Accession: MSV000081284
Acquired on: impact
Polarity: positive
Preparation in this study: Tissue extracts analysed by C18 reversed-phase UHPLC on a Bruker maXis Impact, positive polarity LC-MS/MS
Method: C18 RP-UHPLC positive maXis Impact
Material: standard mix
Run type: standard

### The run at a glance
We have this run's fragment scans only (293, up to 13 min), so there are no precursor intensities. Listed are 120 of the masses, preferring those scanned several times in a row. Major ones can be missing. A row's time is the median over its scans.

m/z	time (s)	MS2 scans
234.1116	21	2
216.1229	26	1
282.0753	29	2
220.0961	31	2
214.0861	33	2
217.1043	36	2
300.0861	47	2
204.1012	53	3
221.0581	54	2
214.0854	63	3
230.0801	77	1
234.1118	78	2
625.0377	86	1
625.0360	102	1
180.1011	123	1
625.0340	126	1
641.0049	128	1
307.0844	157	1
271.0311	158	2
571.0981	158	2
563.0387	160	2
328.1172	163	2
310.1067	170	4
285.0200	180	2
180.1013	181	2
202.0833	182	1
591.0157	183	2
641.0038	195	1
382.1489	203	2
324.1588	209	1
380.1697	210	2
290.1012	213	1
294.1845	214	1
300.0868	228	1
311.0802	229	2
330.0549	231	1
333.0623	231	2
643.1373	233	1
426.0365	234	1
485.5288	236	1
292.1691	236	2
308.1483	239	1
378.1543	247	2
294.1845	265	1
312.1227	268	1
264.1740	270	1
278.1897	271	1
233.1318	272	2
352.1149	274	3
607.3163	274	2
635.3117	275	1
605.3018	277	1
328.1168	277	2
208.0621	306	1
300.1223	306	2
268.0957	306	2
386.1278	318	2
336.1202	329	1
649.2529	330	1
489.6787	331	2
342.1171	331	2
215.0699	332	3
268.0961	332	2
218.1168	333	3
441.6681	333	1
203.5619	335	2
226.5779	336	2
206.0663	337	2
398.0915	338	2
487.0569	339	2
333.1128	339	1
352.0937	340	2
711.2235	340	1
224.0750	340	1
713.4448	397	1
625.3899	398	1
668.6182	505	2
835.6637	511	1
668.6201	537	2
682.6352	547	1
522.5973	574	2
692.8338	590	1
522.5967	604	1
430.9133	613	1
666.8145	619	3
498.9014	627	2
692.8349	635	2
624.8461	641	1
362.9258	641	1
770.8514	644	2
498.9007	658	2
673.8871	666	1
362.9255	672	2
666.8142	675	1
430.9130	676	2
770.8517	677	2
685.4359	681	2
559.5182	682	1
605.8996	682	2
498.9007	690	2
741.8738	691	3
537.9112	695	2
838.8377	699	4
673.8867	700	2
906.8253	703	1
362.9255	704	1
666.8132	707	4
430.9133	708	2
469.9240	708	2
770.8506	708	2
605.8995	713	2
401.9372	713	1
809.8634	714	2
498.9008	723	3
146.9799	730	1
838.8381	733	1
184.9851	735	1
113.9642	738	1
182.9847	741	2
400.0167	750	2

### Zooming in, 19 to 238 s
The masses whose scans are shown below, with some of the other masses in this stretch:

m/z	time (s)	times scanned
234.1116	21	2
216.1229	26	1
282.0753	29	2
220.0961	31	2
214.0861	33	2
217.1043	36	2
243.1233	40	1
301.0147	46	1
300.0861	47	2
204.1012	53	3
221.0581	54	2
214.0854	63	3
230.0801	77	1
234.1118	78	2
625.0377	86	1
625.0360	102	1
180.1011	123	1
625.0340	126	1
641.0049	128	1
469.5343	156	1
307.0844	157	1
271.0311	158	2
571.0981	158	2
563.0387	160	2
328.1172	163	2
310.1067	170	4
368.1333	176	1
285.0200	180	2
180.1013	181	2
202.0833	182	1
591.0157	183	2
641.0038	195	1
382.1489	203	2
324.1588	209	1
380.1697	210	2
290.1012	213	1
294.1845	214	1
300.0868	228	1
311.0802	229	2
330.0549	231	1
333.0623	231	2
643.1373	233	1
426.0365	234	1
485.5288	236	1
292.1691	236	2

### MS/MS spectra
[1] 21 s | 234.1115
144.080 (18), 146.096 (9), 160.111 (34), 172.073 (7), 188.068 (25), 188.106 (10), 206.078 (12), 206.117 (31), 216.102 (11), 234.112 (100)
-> Best ion formula, uncertain: C13H16NO3+. This spectrum alone may not be enough to confirm it.

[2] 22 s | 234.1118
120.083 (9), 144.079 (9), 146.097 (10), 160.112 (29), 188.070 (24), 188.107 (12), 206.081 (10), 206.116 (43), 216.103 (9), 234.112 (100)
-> Ion C13H16NO3+, likely [M+H]+ of C13H15NO3; structure open. Confidence 0.83.
Annotated peaks:
234.112: precursor
216.103: C13H14NO2+ (H2O lost)
206.081: C11H12NO3+ (C2H4 lost)
188.107: C12H14NO+ (CH2O2 lost)
188.070: C11H10NO2+ (C2H6O lost)
160.112: C11H14N+ (C2H2O3 lost)
146.097: C10H12N+ (C3H4O3 lost)

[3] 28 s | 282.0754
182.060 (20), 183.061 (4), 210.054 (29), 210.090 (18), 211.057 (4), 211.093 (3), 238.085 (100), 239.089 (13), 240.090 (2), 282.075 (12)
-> Ion C16H12NO4+, likely [M+H]+ of C16H11NO4; structure open. Confidence 0.81.
Annotated peaks:
282.075: precursor
238.085: C15H12NO2+ (CO2 lost)
210.090: C14H12NO+ (C2O3 lost)
210.054: C13H8NO2+ (C3H4O2 lost)
182.060: C12H8NO+

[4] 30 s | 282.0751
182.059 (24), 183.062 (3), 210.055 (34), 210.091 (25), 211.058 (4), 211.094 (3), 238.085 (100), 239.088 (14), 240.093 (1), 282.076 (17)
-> Ion C16H12NO4+, likely [M+H]+ of C16H11NO4; structure open. Confidence 0.81.
Annotated peaks:
282.076: precursor
238.085: C15H12NO2+ (CO2 lost)
210.091: C14H12NO+ (C2O3 lost)
210.055: C13H8NO2+ (C3H4O2 lost)
182.059: C12H8NO+

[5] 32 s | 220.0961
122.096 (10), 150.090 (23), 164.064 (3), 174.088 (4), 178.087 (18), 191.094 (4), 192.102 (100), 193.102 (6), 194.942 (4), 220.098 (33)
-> Best ion formula, uncertain: C12H14NO3+. Confidence 0.83.
Annotated peaks:
220.098: precursor
192.102: C11H14NO2+ (CO lost)
178.087: C10H12NO2+ (C2H2O lost)
122.096: C8H12N+ (C4H2O3 lost)

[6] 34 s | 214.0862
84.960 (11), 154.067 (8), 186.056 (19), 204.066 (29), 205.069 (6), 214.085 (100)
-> Best ion formula, uncertain: C13H12NO2+.

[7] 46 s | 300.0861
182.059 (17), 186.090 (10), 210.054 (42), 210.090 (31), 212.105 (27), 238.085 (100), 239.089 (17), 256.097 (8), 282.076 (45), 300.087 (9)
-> Ion C16H14NO5+, likely [M+H]+ of C16H13NO5; structure open.

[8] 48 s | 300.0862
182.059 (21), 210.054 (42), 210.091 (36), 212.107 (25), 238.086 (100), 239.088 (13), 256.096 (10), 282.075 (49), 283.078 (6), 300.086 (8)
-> Ion C16H14NO5+, likely [M+H]+ of C16H13NO5; structure open. Confidence 0.89.
Annotated peaks:
300.086: precursor
282.075: C16H12NO4+ (H2O lost)
256.096: C15H14NO3+ (CO2 lost)
238.086: C15H12NO2+ (CH2O3 lost)
212.107: C14H14NO+ (C2O4 lost)
210.091: C14H12NO+ (C2H2O4 lost)
210.054: C13H8NO2+ (C3H6O3 lost)

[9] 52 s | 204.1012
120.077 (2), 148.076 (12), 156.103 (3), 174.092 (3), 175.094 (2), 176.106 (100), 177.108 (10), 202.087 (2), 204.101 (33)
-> Ion C12H14NO2+, likely [M+H]+ of C12H13NO2; structure open. Confidence 0.84. Likely class: Indoles and derivatives.
Ranked candidates for C12H13NO2 [M+H]+:
0.37 1-ethyl-5-hydroxy-2-methylindole-3-carbaldehyde, CCn1c(C)c(C=O)c2cc(O)ccc21
0.63 not listed
Annotated peaks:
204.101: precursor
176.106: C11H14NO+ (CO lost)
148.076: C9H10NO+ (C3H4O lost)

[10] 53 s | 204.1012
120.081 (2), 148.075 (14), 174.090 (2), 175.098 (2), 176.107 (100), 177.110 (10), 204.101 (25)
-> Ion C12H14NO2+, likely [M+H]+ of C12H13NO2; structure open. Confidence 0.84. Likely class: Indoles and derivatives.
Ranked candidates for C12H13NO2 [M+H]+:
0.37 1-ethyl-5-hydroxy-2-methylindole-3-carbaldehyde, CCn1c(C)c(C=O)c2cc(O)ccc21
0.63 not listed
Annotated peaks:
204.101: precursor
176.107: C11H14NO+ (CO lost)
148.075: C9H10NO+ (C3H4O lost)

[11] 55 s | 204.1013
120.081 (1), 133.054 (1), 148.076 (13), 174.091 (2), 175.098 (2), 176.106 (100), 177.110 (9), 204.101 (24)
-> Ion C12H14NO2+, likely [M+H]+ of C12H13NO2; structure open. Confidence 0.84. Likely class: Indoles and derivatives.
Ranked candidates for C12H13NO2 [M+H]+:
0.37 1-ethyl-5-hydroxy-2-methylindole-3-carbaldehyde, CCn1c(C)c(C=O)c2cc(O)ccc21
0.63 not listed
Annotated peaks:
204.101: precursor
176.106: C11H14NO+ (CO lost)
148.076: C9H10NO+ (C3H4O lost)

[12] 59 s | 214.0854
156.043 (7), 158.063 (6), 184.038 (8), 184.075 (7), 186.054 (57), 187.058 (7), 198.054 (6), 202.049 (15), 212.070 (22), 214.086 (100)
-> Mass differences fit C2H4 to 186.054, CH2O to 184.075. Tentative formulas, best first: C13H12NO2+, score 0.59. Under C13H12NO2+: assigned product ions: 198.054 C12H8NO2+, 186.054 C11H8NO2+.

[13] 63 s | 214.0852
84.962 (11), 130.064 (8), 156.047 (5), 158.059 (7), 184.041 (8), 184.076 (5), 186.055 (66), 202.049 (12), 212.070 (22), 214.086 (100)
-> Ion C13H12NO2+, likely [M+H]+ of C13H11NO2; structure open. Confidence 0.71.
Ranked candidates for C13H11NO2 [M+H]+:
0.32 O=Cc1cc2cccc3c2n(c1=O)CCC3
0.68 not listed
Annotated peaks:
214.086: precursor
186.055: C11H8NO2+ (C2H4 lost)
184.076: C12H10NO+ (CH2O lost)
184.041: C11H6NO2+ (C2H6 lost)
130.064: C9H8N+ (C4H4O2 lost)

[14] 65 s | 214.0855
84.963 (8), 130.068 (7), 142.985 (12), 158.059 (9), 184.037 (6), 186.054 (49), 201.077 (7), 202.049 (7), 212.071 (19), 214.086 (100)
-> Best ion formula, uncertain: C13H12NO2+. This spectrum alone may not be enough to confirm it.

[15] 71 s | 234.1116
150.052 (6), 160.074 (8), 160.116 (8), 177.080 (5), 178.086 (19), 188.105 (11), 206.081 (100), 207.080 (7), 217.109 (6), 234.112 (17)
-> Best ion formula, uncertain: C13H16NO3+. Confidence 0.60.
Annotated peaks:
234.112: precursor
206.081: C11H12NO3+ (C2H4 lost)
178.086: C10H12NO2+ (C3H4O lost)

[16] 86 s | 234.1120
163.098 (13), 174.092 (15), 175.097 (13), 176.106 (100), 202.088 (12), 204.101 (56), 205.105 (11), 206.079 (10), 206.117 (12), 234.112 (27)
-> Best ion formula, uncertain: C13H16NO3+. This spectrum alone may not be enough to confirm it. Confidence 0.78.
Annotated peaks:
234.112: precursor
206.117: C12H16NO2+ (CO lost)
176.106: C11H14NO+ (C2H2O2 lost)
174.092: C11H12NO+ (C2H4O2 lost)

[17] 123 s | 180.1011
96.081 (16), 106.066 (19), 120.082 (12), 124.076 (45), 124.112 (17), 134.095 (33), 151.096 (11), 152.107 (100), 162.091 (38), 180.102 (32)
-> Ion C10H14NO2+, likely [M+H]+ of C10H13NO2; structure open. Confidence 0.86.
Annotated peaks:
180.102: precursor
162.091: C10H12NO+ (H2O lost)
152.107: C9H14NO+ (CO lost)
124.112: C8H14N+ (C2O2 lost)
124.076: C7H10NO+ (C3H4O lost)
120.082: C8H10N+ (C2H4O2 lost)
106.066: C7H8N+ (C3H6O2 lost)
96.081: C6H10N+ (C4H4O2 lost)

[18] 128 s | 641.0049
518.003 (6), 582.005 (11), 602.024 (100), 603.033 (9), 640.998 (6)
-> Likely inorganic or metal-containing ion. This scan alone may not settle the call. Confidence 0.69.

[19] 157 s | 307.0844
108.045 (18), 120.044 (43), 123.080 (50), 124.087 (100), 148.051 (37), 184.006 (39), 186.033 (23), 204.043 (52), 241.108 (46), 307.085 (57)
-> Likely Cc1cc(C)nc(NS(=O)(=O)c2ccc(NC=O)cc2)n1 (C13H14N4O3S, [M+H]+). Confidence 0.72. Likely class: Benzene and substituted derivatives.
Ranked candidates for C13H14N4O3S [M+H]+:
0.72 Cc1cc(C)nc(NS(=O)(=O)c2ccc(NC=O)cc2)n1
0.28 not listed
Annotated peaks:
307.085: precursor
241.108: C13H13N4O+ (H2O2S lost)
204.043: C6H10N3O3S+
186.033: C6H8N3O2S+ (*S(=O)(=O)Nc1nc(C)cc(C)n1)
184.006: C7H6NO3S+ (*S(=O)(=O)c1ccc(NC=O)cc1)
148.051: C7H6N3O+
124.087: C6H10N3+ (*Nc1nc(C)cc(C)n1)
123.080: C8H11O+
120.044: C7H6NO+ (*c1ccc(NC=O)cc1)
108.045: C6H6NO+

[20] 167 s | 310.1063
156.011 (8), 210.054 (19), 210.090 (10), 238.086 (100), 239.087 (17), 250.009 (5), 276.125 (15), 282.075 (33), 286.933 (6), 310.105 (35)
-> Best ion formula, uncertain: C18H16NO4+. Another ion of the same compound would help confirm this. Confidence 0.59.
Annotated peaks:
310.105: precursor
282.075: C16H12NO4+ (C2H4 lost)
238.086: C15H12NO2+ (C3H4O2 lost)

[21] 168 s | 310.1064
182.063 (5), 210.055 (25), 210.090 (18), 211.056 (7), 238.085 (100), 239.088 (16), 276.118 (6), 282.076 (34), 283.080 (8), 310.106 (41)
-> Best ion formula, uncertain: C18H16NO4+. Confidence 0.58.
Annotated peaks:
310.106: precursor
282.076: C16H12NO4+ (C2H4 lost)
238.085: C15H12NO2+ (C3H4O2 lost)
210.055: C13H8NO2+

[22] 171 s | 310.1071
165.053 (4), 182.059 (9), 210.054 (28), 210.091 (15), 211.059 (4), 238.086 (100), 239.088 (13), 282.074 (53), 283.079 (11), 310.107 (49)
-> Best ion formula, uncertain: C18H16NO4+. Another ion of the same compound would help confirm this. Confidence 0.63.
Annotated peaks:
310.107: precursor
238.086: C15H12NO2+ (C3H4O2 lost)
210.091: C14H12NO+
210.054: C13H8NO2+
182.059: C12H8NO+

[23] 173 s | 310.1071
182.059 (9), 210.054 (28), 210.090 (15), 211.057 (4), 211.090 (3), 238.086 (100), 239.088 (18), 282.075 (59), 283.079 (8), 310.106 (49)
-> Best ion formula, uncertain: C18H16NO4+. Confidence 0.58.
Annotated peaks:
310.106: precursor
282.075: C16H12NO4+ (C2H4 lost)
238.086: C15H12NO2+ (C3H4O2 lost)
182.059: C12H8NO+

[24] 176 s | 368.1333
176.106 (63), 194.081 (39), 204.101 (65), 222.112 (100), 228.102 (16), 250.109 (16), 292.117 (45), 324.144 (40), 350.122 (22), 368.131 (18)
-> Ion C17H22NO8+, likely [M+H]+ of C17H21NO8; structure open. Confidence 0.89.
Annotated peaks:
368.131: precursor
350.122: C17H20NO7+ (H2O lost)
324.144: C16H22NO6+ (CO2 lost)
292.117: C15H18NO5+ (C2H4O3 lost)
250.109: C13H16NO4+
228.102: C14H14NO2+
222.112: C12H16NO3+
204.101: C12H14NO2+
194.081: C10H12NO3+
176.106: C11H14NO+

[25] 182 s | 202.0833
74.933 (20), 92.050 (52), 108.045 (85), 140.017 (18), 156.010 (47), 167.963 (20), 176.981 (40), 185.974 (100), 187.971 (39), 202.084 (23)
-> Composition C10H13NNaO2+; not identified further. Another ion of the same compound would help confirm this. Some main peaks are unassigned, so the spectrum may be mixed.

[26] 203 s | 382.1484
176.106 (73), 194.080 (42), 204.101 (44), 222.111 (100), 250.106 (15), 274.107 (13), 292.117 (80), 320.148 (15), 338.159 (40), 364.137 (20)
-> Ion C18H24NO8+, likely [M+H]+ of C18H23NO8; structure open. Confidence 0.85.
Annotated peaks:
338.159: C17H24NO6+ (CO2 lost)
320.148: C17H22NO5+ (CH2O3 lost)
292.117: C15H18NO5+ (C3H6O3 lost)
274.107: C15H16NO4+
222.111: C12H16NO3+
204.101: C12H14NO2+
194.080: C10H12NO3+

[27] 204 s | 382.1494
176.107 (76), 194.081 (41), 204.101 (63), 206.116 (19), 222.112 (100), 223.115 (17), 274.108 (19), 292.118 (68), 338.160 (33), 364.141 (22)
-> Ion C18H24NO8+, likely [M+H]+ of C18H23NO8; structure open. Confidence 0.85.
Annotated peaks:
364.141: C18H22NO7+ (H2O lost)
338.160: C17H24NO6+ (CO2 lost)
292.118: C15H18NO5+ (C3H6O3 lost)
274.108: C15H16NO4+
222.112: C12H16NO3+
204.101: C12H14NO2+
194.081: C10H12NO3+
176.107: C11H14NO+

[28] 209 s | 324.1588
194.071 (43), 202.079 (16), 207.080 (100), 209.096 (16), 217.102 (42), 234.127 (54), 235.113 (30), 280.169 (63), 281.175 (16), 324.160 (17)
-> Ion C20H22NO3+, likely [M+H]+ of C20H21NO3; structure open. Confidence 0.83.
Ranked candidates for C20H21NO3 [M+H]+:
0.15 CN(C)CCC=C1c2ccccc2COc2ccc(C(=O)O)cc21
0.85 not listed
Annotated peaks:
324.160: precursor
280.169: C19H22NO+ (CO2 lost)
235.113: C17H15O+ (C3H7NO2 lost)
234.127: C17H16N+ (C3H6O3 lost)
217.102: C17H13+
209.096: C15H13O+
207.080: C15H11O+
202.079: C16H10+•

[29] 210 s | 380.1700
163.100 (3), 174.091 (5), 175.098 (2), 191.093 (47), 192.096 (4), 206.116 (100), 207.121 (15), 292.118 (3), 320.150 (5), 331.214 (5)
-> Ion C19H26NO7+, likely [M+H]+ of C19H25NO7; structure open. Confidence 0.76.
Annotated peaks:
320.150: C17H22NO5+ (C2H4O2 lost)
206.116: C12H16NO2+
191.093: C8H15O5+
174.091: C11H12NO+

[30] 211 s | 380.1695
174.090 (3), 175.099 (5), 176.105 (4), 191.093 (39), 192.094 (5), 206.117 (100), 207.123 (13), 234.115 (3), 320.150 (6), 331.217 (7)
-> Ion C19H26NO7+, likely [M+H]+ of C19H25NO7; structure open. Confidence 0.76.
Annotated peaks:
320.150: C17H22NO5+ (C2H4O2 lost)
207.123: C9H19O5+
206.117: C12H16NO2+
191.093: C11H13NO2+•

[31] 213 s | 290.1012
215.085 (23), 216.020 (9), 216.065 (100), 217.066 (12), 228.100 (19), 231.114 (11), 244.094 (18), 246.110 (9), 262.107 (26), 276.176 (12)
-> Mass differences fit CO to 262.107, CH2O2 to 244.094.

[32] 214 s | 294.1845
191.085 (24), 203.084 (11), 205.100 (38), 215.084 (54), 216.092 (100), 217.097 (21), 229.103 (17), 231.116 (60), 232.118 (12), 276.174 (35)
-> Mass differences fit H2O to 276.174.

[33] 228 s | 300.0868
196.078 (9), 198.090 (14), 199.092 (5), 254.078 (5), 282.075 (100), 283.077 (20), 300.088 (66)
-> Ion C16H14NO5+, likely [M+H]+ of C16H13NO5; structure open. Confidence 0.86.
Annotated peaks:
300.088: precursor
282.075: C16H12NO4+ (H2O lost)

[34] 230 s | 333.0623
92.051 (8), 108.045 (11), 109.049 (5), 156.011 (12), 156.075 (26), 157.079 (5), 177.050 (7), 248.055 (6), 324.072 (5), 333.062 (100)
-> Composition C12H14N4NaO4S+; not identified further. Confidence 0.95. Likely class: Benzene and substituted derivatives.
Annotated peaks:
333.062: precursor
248.055: C10H8N4O4+•
177.050: C9H9N2S+
156.011: C6H6NO2S+
108.045: C6H6NO+

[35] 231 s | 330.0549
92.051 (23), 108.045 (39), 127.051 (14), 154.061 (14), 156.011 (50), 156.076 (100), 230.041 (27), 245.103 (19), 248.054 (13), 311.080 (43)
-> Unknown.

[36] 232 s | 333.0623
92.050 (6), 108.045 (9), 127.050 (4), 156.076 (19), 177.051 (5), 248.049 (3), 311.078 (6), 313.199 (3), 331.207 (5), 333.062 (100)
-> Composition C12H14N4NaO4S+; not identified further. This scan alone may not settle the call.

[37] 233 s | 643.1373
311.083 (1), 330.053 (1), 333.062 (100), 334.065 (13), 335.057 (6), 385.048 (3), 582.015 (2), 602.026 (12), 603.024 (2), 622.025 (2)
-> Best ion formula, uncertain: C24H28N8NaO8S2+. Confidence 0.79.

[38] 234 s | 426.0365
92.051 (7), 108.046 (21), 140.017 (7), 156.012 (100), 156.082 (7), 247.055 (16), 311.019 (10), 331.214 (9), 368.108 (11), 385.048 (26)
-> Ion C15H16N5O4S3+, likely [M+H]+ of C15H15N5O4S3; structure open. Confidence 0.82.
Ranked candidates for C15H15N5O4S3 [M+H]+:
0.23 Cc1nnc(NS(=O)(=O)c2ccc(NS(=O)(=O)c3ccc(N)cc3)cc2)s1 (in silico)
0.77 not listed
Annotated peaks:
247.055: C12H11N2O2S+
156.082: C11H10N+
156.012: C6H6NO2S+
140.017: C6H6NOS+

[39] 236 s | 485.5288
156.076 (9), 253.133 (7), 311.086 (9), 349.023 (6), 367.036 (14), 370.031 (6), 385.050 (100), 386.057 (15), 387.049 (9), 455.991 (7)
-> Likely inorganic or metal-containing ion. This scan alone may not settle the call. Confidence 0.63.

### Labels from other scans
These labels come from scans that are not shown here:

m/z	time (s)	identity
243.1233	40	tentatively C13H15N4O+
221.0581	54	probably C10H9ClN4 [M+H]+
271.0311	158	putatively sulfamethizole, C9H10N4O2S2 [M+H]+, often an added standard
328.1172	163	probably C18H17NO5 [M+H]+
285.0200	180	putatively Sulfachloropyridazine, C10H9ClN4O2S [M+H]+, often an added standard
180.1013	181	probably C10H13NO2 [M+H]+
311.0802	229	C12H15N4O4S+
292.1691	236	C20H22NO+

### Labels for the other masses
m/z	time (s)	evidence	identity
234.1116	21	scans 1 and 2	probably C13H15NO3 [M+H]+
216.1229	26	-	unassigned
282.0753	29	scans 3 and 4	probably C16H11NO4 [M+H]+
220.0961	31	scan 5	tentatively C12H14NO3+
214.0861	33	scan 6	tentatively C13H12NO2+
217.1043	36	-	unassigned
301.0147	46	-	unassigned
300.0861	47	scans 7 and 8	probably C16H13NO5 [M+H]+
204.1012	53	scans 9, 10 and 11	probably C12H13NO2 [M+H]+
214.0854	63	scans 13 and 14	probably C13H11NO2 [M+H]+
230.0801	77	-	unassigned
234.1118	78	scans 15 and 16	tentatively C13H16NO3+
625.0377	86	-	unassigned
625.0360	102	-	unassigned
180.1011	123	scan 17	probably C10H13NO2 [M+H]+
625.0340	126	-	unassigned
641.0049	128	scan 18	probably an inorganic or metal-containing ion
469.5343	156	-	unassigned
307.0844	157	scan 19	likely Cc1cc(C)nc(NS(=O)(=O)c2ccc(NC=O)cc2)n1, C13H14N4O3S [M+H]+
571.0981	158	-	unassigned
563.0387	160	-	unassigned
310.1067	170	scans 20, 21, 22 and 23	tentatively C18H16NO4+
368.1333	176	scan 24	probably C17H21NO8 [M+H]+
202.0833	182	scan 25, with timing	probably [M+Na]+ of the molecule that gives 180.1013 (C10H13NO2)
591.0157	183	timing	probably [2M+Na]+ of the molecule that gives 285.0200 (putatively Sulfachloropyridazine), often an added standard
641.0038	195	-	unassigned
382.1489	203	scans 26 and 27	probably C18H23NO8 [M+H]+
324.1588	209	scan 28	probably C20H21NO3 [M+H]+
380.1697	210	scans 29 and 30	probably C19H25NO7 [M+H]+
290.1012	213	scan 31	unassigned
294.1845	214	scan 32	unassigned
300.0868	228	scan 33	probably C16H13NO5 [M+H]+
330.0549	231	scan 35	unassigned
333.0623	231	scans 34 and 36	C12H14N4NaO4S+
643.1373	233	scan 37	tentatively C24H28N8NaO8S2+
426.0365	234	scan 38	probably C15H15N5O4S3 [M+H]+
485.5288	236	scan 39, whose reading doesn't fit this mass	unassigned

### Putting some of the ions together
- At 180 s, 2 masses probably come from one molecule, putatively Sulfachloropyridazine (C10H9ClN4O2S), often an added standard: 285.0200 [M+H]+ and 591.0157 [2M+Na]+.
- At 181 s, 2 masses probably come from one molecule, C10H13NO2: 180.1013 [M+H]+ and 202.0833 [M+Na]+.